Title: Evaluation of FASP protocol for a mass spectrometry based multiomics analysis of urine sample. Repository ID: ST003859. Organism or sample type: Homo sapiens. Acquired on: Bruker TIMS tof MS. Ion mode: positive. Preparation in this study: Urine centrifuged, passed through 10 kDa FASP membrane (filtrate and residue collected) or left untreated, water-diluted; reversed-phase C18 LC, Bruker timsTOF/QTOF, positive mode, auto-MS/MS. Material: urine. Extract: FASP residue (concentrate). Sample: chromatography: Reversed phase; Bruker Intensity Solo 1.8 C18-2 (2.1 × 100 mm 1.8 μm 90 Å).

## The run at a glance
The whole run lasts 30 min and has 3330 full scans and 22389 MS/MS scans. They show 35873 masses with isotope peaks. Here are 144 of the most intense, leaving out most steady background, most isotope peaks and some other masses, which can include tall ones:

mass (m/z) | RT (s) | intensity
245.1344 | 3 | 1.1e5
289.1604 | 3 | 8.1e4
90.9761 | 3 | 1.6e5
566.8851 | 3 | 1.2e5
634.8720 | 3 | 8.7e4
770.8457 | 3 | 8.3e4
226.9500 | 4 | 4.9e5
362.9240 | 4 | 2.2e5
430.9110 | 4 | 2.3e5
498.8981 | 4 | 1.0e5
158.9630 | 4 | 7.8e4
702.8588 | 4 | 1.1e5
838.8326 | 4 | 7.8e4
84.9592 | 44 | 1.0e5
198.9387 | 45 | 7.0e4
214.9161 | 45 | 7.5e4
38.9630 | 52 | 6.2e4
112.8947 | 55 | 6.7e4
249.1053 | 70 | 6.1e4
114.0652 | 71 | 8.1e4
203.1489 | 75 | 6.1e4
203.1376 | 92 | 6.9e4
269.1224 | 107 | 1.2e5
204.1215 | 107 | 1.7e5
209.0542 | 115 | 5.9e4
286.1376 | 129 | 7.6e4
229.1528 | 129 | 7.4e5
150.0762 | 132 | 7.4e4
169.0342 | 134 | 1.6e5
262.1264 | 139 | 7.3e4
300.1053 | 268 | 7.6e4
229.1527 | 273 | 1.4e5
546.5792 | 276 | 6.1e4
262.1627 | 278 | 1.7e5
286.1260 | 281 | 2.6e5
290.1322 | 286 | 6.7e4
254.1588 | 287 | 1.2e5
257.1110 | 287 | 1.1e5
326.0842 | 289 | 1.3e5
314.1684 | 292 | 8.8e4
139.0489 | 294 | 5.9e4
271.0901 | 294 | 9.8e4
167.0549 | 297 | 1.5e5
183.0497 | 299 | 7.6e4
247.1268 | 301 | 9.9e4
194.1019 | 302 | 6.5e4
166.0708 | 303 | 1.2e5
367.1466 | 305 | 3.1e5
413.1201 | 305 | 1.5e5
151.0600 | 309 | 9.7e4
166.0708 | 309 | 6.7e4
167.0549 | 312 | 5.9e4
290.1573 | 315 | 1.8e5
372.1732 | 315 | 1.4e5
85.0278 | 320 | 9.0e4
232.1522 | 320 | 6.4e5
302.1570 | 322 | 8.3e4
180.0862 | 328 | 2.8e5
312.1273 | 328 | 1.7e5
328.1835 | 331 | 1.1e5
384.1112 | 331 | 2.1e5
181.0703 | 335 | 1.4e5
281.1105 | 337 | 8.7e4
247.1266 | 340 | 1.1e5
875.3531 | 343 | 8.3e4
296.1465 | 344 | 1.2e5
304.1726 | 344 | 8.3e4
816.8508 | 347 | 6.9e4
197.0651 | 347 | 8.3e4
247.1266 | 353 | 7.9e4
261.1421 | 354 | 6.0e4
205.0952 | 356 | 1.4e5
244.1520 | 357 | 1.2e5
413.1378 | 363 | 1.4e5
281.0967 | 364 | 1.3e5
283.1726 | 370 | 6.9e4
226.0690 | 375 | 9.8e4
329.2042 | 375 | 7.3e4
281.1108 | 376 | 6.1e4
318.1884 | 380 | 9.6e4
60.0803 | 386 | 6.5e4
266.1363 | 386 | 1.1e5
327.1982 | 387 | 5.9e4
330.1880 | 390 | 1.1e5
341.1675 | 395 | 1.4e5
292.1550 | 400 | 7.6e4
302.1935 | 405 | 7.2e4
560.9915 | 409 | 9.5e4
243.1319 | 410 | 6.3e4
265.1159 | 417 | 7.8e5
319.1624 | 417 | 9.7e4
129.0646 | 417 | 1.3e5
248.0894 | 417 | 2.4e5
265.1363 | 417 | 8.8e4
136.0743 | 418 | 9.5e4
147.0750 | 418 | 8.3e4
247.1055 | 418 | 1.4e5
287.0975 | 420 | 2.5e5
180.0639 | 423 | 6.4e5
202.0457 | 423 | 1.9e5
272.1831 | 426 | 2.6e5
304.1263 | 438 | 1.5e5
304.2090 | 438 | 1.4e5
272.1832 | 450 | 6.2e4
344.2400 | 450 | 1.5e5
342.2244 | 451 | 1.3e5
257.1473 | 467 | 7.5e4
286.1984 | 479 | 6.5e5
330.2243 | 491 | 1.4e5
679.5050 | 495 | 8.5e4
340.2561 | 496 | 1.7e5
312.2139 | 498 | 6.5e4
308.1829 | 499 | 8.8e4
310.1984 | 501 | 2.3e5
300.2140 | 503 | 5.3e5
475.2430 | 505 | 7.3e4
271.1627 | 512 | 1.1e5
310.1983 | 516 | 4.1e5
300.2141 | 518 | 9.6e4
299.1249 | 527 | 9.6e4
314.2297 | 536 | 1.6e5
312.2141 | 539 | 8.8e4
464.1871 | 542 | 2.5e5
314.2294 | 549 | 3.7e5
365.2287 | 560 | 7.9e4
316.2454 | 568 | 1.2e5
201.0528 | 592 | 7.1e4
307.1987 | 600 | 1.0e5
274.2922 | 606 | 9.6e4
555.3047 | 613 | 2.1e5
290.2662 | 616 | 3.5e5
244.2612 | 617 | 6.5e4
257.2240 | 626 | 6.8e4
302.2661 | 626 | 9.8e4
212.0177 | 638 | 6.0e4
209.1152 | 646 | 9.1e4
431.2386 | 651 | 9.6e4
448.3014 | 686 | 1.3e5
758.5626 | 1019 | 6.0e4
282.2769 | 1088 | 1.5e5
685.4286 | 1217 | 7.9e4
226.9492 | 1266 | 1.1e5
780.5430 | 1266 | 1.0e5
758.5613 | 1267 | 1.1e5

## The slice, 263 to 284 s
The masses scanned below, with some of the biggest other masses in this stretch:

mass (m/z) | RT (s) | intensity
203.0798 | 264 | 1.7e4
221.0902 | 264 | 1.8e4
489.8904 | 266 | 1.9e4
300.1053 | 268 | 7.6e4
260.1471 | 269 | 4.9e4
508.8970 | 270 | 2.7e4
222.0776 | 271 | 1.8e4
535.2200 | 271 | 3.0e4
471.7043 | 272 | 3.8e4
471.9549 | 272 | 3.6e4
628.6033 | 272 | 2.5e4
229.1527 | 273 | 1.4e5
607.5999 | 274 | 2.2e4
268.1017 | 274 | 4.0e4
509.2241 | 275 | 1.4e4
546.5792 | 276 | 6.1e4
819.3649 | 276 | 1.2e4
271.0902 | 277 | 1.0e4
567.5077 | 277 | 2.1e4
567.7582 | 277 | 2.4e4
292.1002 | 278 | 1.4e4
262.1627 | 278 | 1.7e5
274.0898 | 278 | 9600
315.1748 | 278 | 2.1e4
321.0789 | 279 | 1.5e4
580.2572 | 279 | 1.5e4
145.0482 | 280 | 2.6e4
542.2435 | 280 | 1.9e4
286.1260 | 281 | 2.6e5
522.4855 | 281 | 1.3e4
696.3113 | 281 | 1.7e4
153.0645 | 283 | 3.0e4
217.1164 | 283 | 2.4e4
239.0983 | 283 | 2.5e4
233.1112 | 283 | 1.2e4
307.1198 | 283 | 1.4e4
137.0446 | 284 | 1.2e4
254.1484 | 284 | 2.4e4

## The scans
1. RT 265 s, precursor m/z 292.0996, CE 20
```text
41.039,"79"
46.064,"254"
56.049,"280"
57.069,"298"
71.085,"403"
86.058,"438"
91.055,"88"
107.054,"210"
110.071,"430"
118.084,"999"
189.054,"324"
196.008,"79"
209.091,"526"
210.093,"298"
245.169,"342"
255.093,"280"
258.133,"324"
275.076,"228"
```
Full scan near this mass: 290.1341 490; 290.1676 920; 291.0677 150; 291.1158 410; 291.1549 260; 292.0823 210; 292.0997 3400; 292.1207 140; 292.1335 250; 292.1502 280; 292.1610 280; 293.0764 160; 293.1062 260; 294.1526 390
Best ion formula, uncertain: C11H18NO8+. This scan alone may not settle the call.

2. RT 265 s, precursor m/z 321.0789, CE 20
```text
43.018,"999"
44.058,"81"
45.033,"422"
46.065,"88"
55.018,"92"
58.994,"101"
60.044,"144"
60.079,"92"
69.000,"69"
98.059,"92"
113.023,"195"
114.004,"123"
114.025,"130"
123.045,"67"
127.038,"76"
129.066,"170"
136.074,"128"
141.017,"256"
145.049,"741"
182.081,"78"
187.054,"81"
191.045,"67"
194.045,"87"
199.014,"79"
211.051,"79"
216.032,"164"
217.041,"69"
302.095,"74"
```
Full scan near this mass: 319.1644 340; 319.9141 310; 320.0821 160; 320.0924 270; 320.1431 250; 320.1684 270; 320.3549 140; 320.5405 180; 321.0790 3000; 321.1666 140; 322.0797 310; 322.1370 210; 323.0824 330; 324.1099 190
Best ion formula, uncertain: C12H17O10+.
Peak formulas, by exact mass:
43.018 = C2H3O+
45.033 = C2H5O+
55.018 = C3H3O+
113.023 = C5H5O3+
127.038 = C6H7O3+
141.017 = C6H5O4+
145.049 = C6H9O4+

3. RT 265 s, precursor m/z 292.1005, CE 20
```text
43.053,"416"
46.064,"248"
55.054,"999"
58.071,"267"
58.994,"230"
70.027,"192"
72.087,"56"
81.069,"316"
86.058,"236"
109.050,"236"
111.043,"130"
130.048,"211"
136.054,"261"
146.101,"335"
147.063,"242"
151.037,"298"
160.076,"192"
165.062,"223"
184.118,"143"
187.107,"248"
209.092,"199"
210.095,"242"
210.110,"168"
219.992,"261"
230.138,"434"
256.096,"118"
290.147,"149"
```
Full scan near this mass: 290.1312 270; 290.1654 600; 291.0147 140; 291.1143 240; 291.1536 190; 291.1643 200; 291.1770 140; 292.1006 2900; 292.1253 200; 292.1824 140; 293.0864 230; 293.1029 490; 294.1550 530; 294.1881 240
Best ion formula, uncertain: C11H18NO8+. This scan alone may not settle the call.

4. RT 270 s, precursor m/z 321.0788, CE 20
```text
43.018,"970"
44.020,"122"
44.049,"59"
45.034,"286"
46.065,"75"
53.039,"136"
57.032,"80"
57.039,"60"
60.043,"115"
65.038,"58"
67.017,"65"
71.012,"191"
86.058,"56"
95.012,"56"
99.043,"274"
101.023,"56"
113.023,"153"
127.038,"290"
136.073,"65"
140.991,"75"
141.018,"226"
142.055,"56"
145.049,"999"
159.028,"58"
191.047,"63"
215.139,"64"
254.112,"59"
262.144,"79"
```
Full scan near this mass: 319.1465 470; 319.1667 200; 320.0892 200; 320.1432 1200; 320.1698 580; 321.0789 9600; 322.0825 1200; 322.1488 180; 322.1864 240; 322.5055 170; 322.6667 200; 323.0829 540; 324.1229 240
Likely formula C12H16O10 ([M+H]+, ion C12H17O10+).
Peak formulas, by exact mass:
43.018 = C2H3O+
45.034 = C2H5O+
53.039 = C4H5+
57.032 = C3H5O+
65.038 = C5H5+
67.017 = C4H3O+
71.012 = C3H3O2+
95.012 = C5H3O2+
99.043 = C5H7O2+
101.023 = C4H5O3+
113.023 = C5H5O3+
127.038 = C6H7O3+
141.018 = C6H5O4+
145.049 = C6H9O4+
159.028 = C6H7O5+

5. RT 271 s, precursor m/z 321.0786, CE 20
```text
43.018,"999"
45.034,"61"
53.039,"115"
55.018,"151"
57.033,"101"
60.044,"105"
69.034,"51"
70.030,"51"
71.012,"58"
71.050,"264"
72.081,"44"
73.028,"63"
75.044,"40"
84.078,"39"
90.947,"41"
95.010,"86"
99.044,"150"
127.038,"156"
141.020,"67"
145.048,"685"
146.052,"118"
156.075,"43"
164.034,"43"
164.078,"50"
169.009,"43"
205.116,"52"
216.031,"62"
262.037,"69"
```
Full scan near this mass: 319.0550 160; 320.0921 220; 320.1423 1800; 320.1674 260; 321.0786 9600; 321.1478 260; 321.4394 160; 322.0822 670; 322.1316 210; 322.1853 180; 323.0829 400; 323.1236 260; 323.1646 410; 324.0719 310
Likely formula C12H16O10 ([M+H]+, ion C12H17O10+).
Peak formulas, by exact mass:
43.018 = C2H3O+
45.034 = C2H5O+
53.039 = C4H5+
55.018 = C3H3O+
57.033 = C3H5O+
69.034 = C4H5O+
71.012 = C3H3O2+
71.050 = C4H7O+
73.028 = C3H5O2+
75.044 = C3H7O2+
99.044 = C5H7O2+
127.038 = C6H7O3+
145.048 = C6H9O4+

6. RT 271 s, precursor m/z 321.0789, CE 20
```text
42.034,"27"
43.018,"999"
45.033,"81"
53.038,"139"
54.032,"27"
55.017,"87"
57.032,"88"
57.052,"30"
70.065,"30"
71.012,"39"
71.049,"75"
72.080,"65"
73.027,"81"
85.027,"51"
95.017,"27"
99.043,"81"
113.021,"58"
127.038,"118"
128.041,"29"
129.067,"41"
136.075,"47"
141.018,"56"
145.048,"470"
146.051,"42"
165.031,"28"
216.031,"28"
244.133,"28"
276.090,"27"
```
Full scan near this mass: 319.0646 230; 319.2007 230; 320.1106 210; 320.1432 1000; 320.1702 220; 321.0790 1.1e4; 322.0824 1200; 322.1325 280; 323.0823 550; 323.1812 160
Likely formula C12H16O10 ([M+H]+, ion C12H17O10+).
Peak formulas, by exact mass:
43.018 = C2H3O+
45.033 = C2H5O+
53.038 = C4H5+
55.017 = C3H3O+
57.032 = C3H5O+
71.049 = C4H7O+
73.027 = C3H5O2+
85.027 = C4H5O2+
99.043 = C5H7O2+
127.038 = C6H7O3+
141.018 = C6H5O4+
145.048 = C6H9O4+

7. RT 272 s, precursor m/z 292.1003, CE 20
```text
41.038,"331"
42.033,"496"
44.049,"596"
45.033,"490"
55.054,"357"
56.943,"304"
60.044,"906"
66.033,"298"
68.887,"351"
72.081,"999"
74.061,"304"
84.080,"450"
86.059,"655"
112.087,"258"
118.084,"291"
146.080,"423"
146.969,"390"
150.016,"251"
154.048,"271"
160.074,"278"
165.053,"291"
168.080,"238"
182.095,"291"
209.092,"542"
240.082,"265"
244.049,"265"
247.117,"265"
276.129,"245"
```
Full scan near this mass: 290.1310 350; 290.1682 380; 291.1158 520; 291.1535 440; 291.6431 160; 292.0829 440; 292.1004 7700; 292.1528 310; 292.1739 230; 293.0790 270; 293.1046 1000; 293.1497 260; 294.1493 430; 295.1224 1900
Best ion formula, uncertain: C11H18NO8+. This scan alone may not settle the call.
Peak formulas, by exact mass:
41.038 = C3H5+
42.033 = C2H4N+
44.049 = C2H6N+
45.033 = C2H5O+
55.054 = C4H7+
60.044 = C2H6NO+
66.033 = C4H4N+
72.081 = C4H10N+
84.080 = C5H10N+
86.059 = C4H8NO+
118.084 = C5H12NO2+
146.080 = C6H12NO3+
150.016 = C7H4NO3+
160.074 = C10H10NO+
165.053 = C9H9O3+
Candidates for C11H17NO8 [M+H]+, with the chance of each:
5-N-Acetyl-2-deoxy-2,3-didehydro-neuraminic acid, CC(=O)NC1C(O)C=C(C(=O)O)OC1C(O)C(O)CO, p=0.36
none of these, p=0.64

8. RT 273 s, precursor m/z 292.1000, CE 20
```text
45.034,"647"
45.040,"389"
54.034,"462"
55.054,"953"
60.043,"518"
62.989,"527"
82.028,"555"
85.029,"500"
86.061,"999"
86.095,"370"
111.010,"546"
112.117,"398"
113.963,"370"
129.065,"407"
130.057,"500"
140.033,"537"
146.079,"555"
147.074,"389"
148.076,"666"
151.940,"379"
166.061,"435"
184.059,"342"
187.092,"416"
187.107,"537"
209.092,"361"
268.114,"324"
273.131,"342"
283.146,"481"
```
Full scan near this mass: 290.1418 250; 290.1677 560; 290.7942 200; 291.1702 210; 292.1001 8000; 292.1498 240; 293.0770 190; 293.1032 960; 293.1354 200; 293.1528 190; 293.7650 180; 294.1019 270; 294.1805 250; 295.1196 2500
Best ion formula, uncertain: C11H18NO8+.

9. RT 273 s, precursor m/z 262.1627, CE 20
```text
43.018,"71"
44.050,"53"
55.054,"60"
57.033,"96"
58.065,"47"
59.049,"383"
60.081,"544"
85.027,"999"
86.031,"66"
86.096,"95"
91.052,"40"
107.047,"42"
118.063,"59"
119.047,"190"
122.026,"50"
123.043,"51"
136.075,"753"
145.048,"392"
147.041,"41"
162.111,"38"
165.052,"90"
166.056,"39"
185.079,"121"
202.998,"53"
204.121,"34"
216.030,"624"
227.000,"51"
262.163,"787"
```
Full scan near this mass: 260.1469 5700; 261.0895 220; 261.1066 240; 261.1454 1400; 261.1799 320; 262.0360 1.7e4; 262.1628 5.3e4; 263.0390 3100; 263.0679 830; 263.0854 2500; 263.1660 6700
A weak lead: CAR 5:0;O, C12H23NO5, [M+H]+.
Peak formulas, by exact mass:
43.018 = C2H3O+
44.050 = C2H6N+
55.054 = C4H7+
57.033 = C3H5O+
58.065 = C3H8N+
59.049 = C3H7O+
60.081 = C3H10N+
85.027 = C4H5O2+
86.096 = C5H12N+
123.043 = C7H7O2+
136.075 = C8H10NO+
145.048 = C6H9O4+
185.079 = C9H13O4+
262.163 = C12H24NO5+ (precursor)

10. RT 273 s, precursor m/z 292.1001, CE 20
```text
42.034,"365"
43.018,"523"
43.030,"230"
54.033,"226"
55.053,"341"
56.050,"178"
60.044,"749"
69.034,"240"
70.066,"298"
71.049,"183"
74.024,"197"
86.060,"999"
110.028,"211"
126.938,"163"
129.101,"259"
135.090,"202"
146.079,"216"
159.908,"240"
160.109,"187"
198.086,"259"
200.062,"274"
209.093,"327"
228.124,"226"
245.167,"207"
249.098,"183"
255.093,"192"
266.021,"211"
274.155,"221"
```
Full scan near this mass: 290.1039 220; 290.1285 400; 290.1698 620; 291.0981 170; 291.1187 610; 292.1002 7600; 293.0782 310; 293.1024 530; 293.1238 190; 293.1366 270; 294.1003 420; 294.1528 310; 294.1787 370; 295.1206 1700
Best ion formula, uncertain: C11H18NO8+.
Peak formulas, by exact mass:
42.034 = C2H4N+
43.018 = C2H3O+
54.033 = C3H4N+
55.053 = C4H7+
56.050 = C3H6N+
60.044 = C2H6NO+
69.034 = C4H5O+
71.049 = C4H7O+
74.024 = C2H4NO2+
86.060 = C4H8NO+
146.079 = C6H12NO3+
Candidates for C11H17NO8 [M+H]+, with the chance of each:
5-N-Acetyl-2-deoxy-2,3-didehydro-neuraminic acid, CC(=O)NC1C(O)C=C(C(=O)O)OC1C(O)C(O)CO, p=0.50
CC(=O)NC1C=C(C(=O)O)OC(C(O)C(O)CO)C1O, p=0.05
none of these, p=0.45

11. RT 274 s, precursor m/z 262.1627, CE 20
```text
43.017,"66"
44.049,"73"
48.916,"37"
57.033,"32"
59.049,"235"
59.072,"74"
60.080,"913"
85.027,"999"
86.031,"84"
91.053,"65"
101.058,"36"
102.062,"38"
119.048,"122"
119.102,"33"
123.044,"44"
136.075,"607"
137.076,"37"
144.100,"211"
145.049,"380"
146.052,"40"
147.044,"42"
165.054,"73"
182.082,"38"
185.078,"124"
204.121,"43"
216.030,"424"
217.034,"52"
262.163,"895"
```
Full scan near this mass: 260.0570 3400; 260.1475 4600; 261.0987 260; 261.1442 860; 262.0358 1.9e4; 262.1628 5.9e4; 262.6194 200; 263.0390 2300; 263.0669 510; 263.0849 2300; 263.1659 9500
A weak lead: CAR 5:0;O, C12H23NO5, [M+H]+.
Peak formulas, by exact mass:
43.017 = C2H3O+
44.049 = C2H6N+
59.049 = C3H7O+
60.080 = C3H10N+
85.027 = C4H5O2+
91.053 = C7H7+
119.048 = C8H7O+
136.075 = C8H10NO+
144.100 = C7H14NO2+
145.049 = C6H9O4+
204.121 = C9H18NO4+ loss of C3H6O
262.163 = C12H24NO5+ (precursor)

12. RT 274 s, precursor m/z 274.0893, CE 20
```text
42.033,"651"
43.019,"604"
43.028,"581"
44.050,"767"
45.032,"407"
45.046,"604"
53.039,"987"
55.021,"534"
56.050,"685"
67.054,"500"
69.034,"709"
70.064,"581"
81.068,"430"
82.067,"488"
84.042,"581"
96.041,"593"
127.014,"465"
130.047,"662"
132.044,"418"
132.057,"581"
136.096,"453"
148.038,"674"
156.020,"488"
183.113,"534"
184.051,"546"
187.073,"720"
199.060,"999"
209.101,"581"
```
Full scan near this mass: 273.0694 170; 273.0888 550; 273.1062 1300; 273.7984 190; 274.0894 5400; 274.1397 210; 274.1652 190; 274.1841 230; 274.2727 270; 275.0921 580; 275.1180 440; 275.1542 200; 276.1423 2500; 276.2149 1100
Best ion formula, uncertain: C11H16NO7+.

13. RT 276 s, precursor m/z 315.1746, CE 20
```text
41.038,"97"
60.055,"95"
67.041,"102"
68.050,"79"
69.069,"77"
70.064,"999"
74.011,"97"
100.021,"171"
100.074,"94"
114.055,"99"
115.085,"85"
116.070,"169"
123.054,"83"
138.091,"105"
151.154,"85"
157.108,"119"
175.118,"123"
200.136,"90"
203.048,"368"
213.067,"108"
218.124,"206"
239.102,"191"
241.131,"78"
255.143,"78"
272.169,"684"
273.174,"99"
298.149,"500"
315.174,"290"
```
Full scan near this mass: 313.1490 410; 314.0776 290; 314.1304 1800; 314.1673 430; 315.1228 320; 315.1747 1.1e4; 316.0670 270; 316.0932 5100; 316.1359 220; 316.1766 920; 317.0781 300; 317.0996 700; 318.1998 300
Best ion formula, uncertain: C12H23N6O4+.
Peak formulas, by exact mass:
41.038 = C3H5+
69.069 = C5H9+
70.064 = C4H8N+
114.055 = C5H8NO2+
115.085 = C5H11N2O+
116.070 = C5H10NO2+
123.054 = C6H7N2O+
138.091 = C8H12NO+
157.108 = C6H13N4O+
175.118 = C6H15N4O2+
255.143 = C11H19N4O3+ loss of CH4N2O
272.169 = C11H22N5O3+ loss of HNCO
298.149 = C12H20N5O4+ loss of NH3
315.174 = C12H23N6O4+ (precursor)

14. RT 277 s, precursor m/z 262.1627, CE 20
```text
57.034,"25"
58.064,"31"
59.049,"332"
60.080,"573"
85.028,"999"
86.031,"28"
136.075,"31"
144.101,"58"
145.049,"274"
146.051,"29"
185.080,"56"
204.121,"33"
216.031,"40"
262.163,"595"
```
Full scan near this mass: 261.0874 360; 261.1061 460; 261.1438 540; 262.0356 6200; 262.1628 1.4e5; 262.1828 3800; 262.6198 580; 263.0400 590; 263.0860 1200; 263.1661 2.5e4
CAR 5:0;O, C12H23NO5, [M+H]+; acylcarnitine by its class-specific fragments.
Peak formulas, by exact mass:
59.049 = C3H7O+
60.080 = C3H10N+
85.028 = C4H5O2+
144.101 = C7H14NO2+
145.049 = C6H9O4+
185.080 = C9H13O4+
262.163 = C12H24NO5+ (precursor)

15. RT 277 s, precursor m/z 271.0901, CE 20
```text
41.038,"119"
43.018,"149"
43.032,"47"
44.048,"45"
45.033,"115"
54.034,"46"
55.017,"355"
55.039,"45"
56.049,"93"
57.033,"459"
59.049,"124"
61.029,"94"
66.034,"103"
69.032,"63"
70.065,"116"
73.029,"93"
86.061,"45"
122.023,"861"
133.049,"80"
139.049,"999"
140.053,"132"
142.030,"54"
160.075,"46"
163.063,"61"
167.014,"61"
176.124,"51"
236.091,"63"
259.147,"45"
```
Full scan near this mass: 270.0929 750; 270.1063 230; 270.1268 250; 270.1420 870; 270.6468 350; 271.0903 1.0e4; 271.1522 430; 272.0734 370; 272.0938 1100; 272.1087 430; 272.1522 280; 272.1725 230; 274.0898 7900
Likely formula C11H14N2O6 ([M+H]+, ion C11H15N2O6+).
Peak formulas, by exact mass:
41.038 = C3H5+
43.018 = C2H3O+
44.048 = C2H6N+
45.033 = C2H5O+
54.034 = C3H4N+
55.017 = C3H3O+
56.049 = C3H6N+
57.033 = C3H5O+
59.049 = C3H7O+
66.034 = C4H4N+
69.032 = C4H5O+
70.065 = C4H8N+
73.029 = C3H5O2+
122.023 = C6H4NO2+
133.049 = C5H9O4+
139.049 = C6H7N2O2+
160.075 = C10H10NO+

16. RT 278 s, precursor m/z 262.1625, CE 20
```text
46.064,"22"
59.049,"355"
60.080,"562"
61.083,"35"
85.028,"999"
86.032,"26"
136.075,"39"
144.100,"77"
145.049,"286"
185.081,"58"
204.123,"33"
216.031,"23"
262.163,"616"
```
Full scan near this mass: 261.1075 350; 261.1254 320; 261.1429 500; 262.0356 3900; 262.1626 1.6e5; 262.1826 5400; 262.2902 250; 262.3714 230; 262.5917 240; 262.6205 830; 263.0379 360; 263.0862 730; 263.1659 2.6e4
Lipid: CAR 5:0;O (C12H23NO5, [M+H]+).
Peak formulas, by exact mass:
59.049 = C3H7O+
60.080 = C3H10N+
85.028 = C4H5O2+
144.100 = C7H14NO2+
145.049 = C6H9O4+
262.163 = C12H24NO5+ (precursor)

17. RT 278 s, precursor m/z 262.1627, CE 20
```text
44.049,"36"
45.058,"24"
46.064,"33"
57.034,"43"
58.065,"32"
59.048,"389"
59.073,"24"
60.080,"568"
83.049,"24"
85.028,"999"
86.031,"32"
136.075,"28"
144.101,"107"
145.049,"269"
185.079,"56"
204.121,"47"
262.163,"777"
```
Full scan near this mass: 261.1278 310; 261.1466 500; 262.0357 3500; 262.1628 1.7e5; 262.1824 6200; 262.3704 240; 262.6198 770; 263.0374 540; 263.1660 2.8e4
Lipid: CAR 5:0;O (C12H23NO5, [M+H]+).
Peak formulas, by exact mass:
57.034 = C3H5O+
59.048 = C3H7O+
60.080 = C3H10N+
85.028 = C4H5O2+
144.101 = C7H14NO2+
145.049 = C6H9O4+
185.079 = C9H13O4+
204.121 = C9H18NO4+ loss of C3H6O
262.163 = C12H24NO5+ (precursor)

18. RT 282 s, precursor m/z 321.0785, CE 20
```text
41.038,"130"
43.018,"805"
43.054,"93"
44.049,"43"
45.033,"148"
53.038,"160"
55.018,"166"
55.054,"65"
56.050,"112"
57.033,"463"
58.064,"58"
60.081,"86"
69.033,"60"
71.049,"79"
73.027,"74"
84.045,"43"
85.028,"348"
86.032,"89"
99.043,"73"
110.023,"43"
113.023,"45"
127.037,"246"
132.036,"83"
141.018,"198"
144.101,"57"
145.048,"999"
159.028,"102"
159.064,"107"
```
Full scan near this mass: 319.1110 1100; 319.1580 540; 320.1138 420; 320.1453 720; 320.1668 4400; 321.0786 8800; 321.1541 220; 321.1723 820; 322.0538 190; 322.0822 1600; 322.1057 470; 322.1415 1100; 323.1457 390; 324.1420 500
Likely formula C12H16O10 ([M+H]+, ion C12H17O10+).
Peak formulas, by exact mass:
41.038 = C3H5+
43.018 = C2H3O+
43.054 = C3H7+
45.033 = C2H5O+
53.038 = C4H5+
55.018 = C3H3O+
55.054 = C4H7+
57.033 = C3H5O+
69.033 = C4H5O+
71.049 = C4H7O+
73.027 = C3H5O2+
85.028 = C4H5O2+
99.043 = C5H7O2+
113.023 = C5H5O3+
127.037 = C6H7O3+
141.018 = C6H5O4+
145.048 = C6H9O4+
159.028 = C6H7O5+
159.064 = C7H11O4+

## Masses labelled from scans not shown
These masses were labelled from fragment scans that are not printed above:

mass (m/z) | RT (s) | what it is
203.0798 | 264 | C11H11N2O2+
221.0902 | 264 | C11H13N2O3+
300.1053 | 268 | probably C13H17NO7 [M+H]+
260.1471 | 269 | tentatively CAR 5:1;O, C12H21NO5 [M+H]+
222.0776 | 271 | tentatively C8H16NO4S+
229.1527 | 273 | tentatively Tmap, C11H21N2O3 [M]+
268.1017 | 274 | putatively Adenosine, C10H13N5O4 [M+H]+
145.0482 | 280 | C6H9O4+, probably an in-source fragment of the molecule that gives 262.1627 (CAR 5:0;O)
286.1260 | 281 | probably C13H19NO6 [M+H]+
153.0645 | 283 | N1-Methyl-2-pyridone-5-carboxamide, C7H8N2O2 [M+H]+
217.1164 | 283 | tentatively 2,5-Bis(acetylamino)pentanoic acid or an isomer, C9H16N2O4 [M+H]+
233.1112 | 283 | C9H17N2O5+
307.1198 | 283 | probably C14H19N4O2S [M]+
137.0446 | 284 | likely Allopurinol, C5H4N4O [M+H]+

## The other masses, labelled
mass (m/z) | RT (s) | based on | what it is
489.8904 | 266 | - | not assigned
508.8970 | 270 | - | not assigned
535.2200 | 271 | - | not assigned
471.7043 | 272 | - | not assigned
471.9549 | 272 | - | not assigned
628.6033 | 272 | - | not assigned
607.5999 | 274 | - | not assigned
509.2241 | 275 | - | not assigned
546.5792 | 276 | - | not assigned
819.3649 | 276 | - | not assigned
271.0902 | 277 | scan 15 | probably C11H14N2O6 [M+H]+
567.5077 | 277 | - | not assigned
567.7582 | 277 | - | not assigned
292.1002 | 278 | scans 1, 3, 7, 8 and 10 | tentatively C11H18NO8+
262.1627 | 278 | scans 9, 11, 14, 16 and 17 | CAR 5:0;O, C12H23NO5 [M+H]+
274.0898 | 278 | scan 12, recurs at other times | tentatively C11H16NO7+ (perhaps background, or a peak's tail)
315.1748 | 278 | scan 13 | tentatively C12H23N6O4+
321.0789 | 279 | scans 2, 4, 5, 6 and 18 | probably C12H16O10 [M+H]+
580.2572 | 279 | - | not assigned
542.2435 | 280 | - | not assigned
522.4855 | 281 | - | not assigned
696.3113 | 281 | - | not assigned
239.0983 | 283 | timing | probably [M+Na]+ of the molecule that gives 217.1164 (tentatively 2,5-Bis(acetylamino)pentanoic acid or an isomer)
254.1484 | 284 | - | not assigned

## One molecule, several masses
- At 278 s, 2 masses probably come from one molecule, CAR 5:0;O (C12H23NO5): 262.1627 [M+H]+ and 145.0482 fragment.
- At 283 s, 2 masses probably come from one molecule, tentatively 2,5-Bis(acetylamino)pentanoic acid or an isomer (C9H16N2O4): 217.1164 [M+H]+ and 239.0983 [M+Na]+.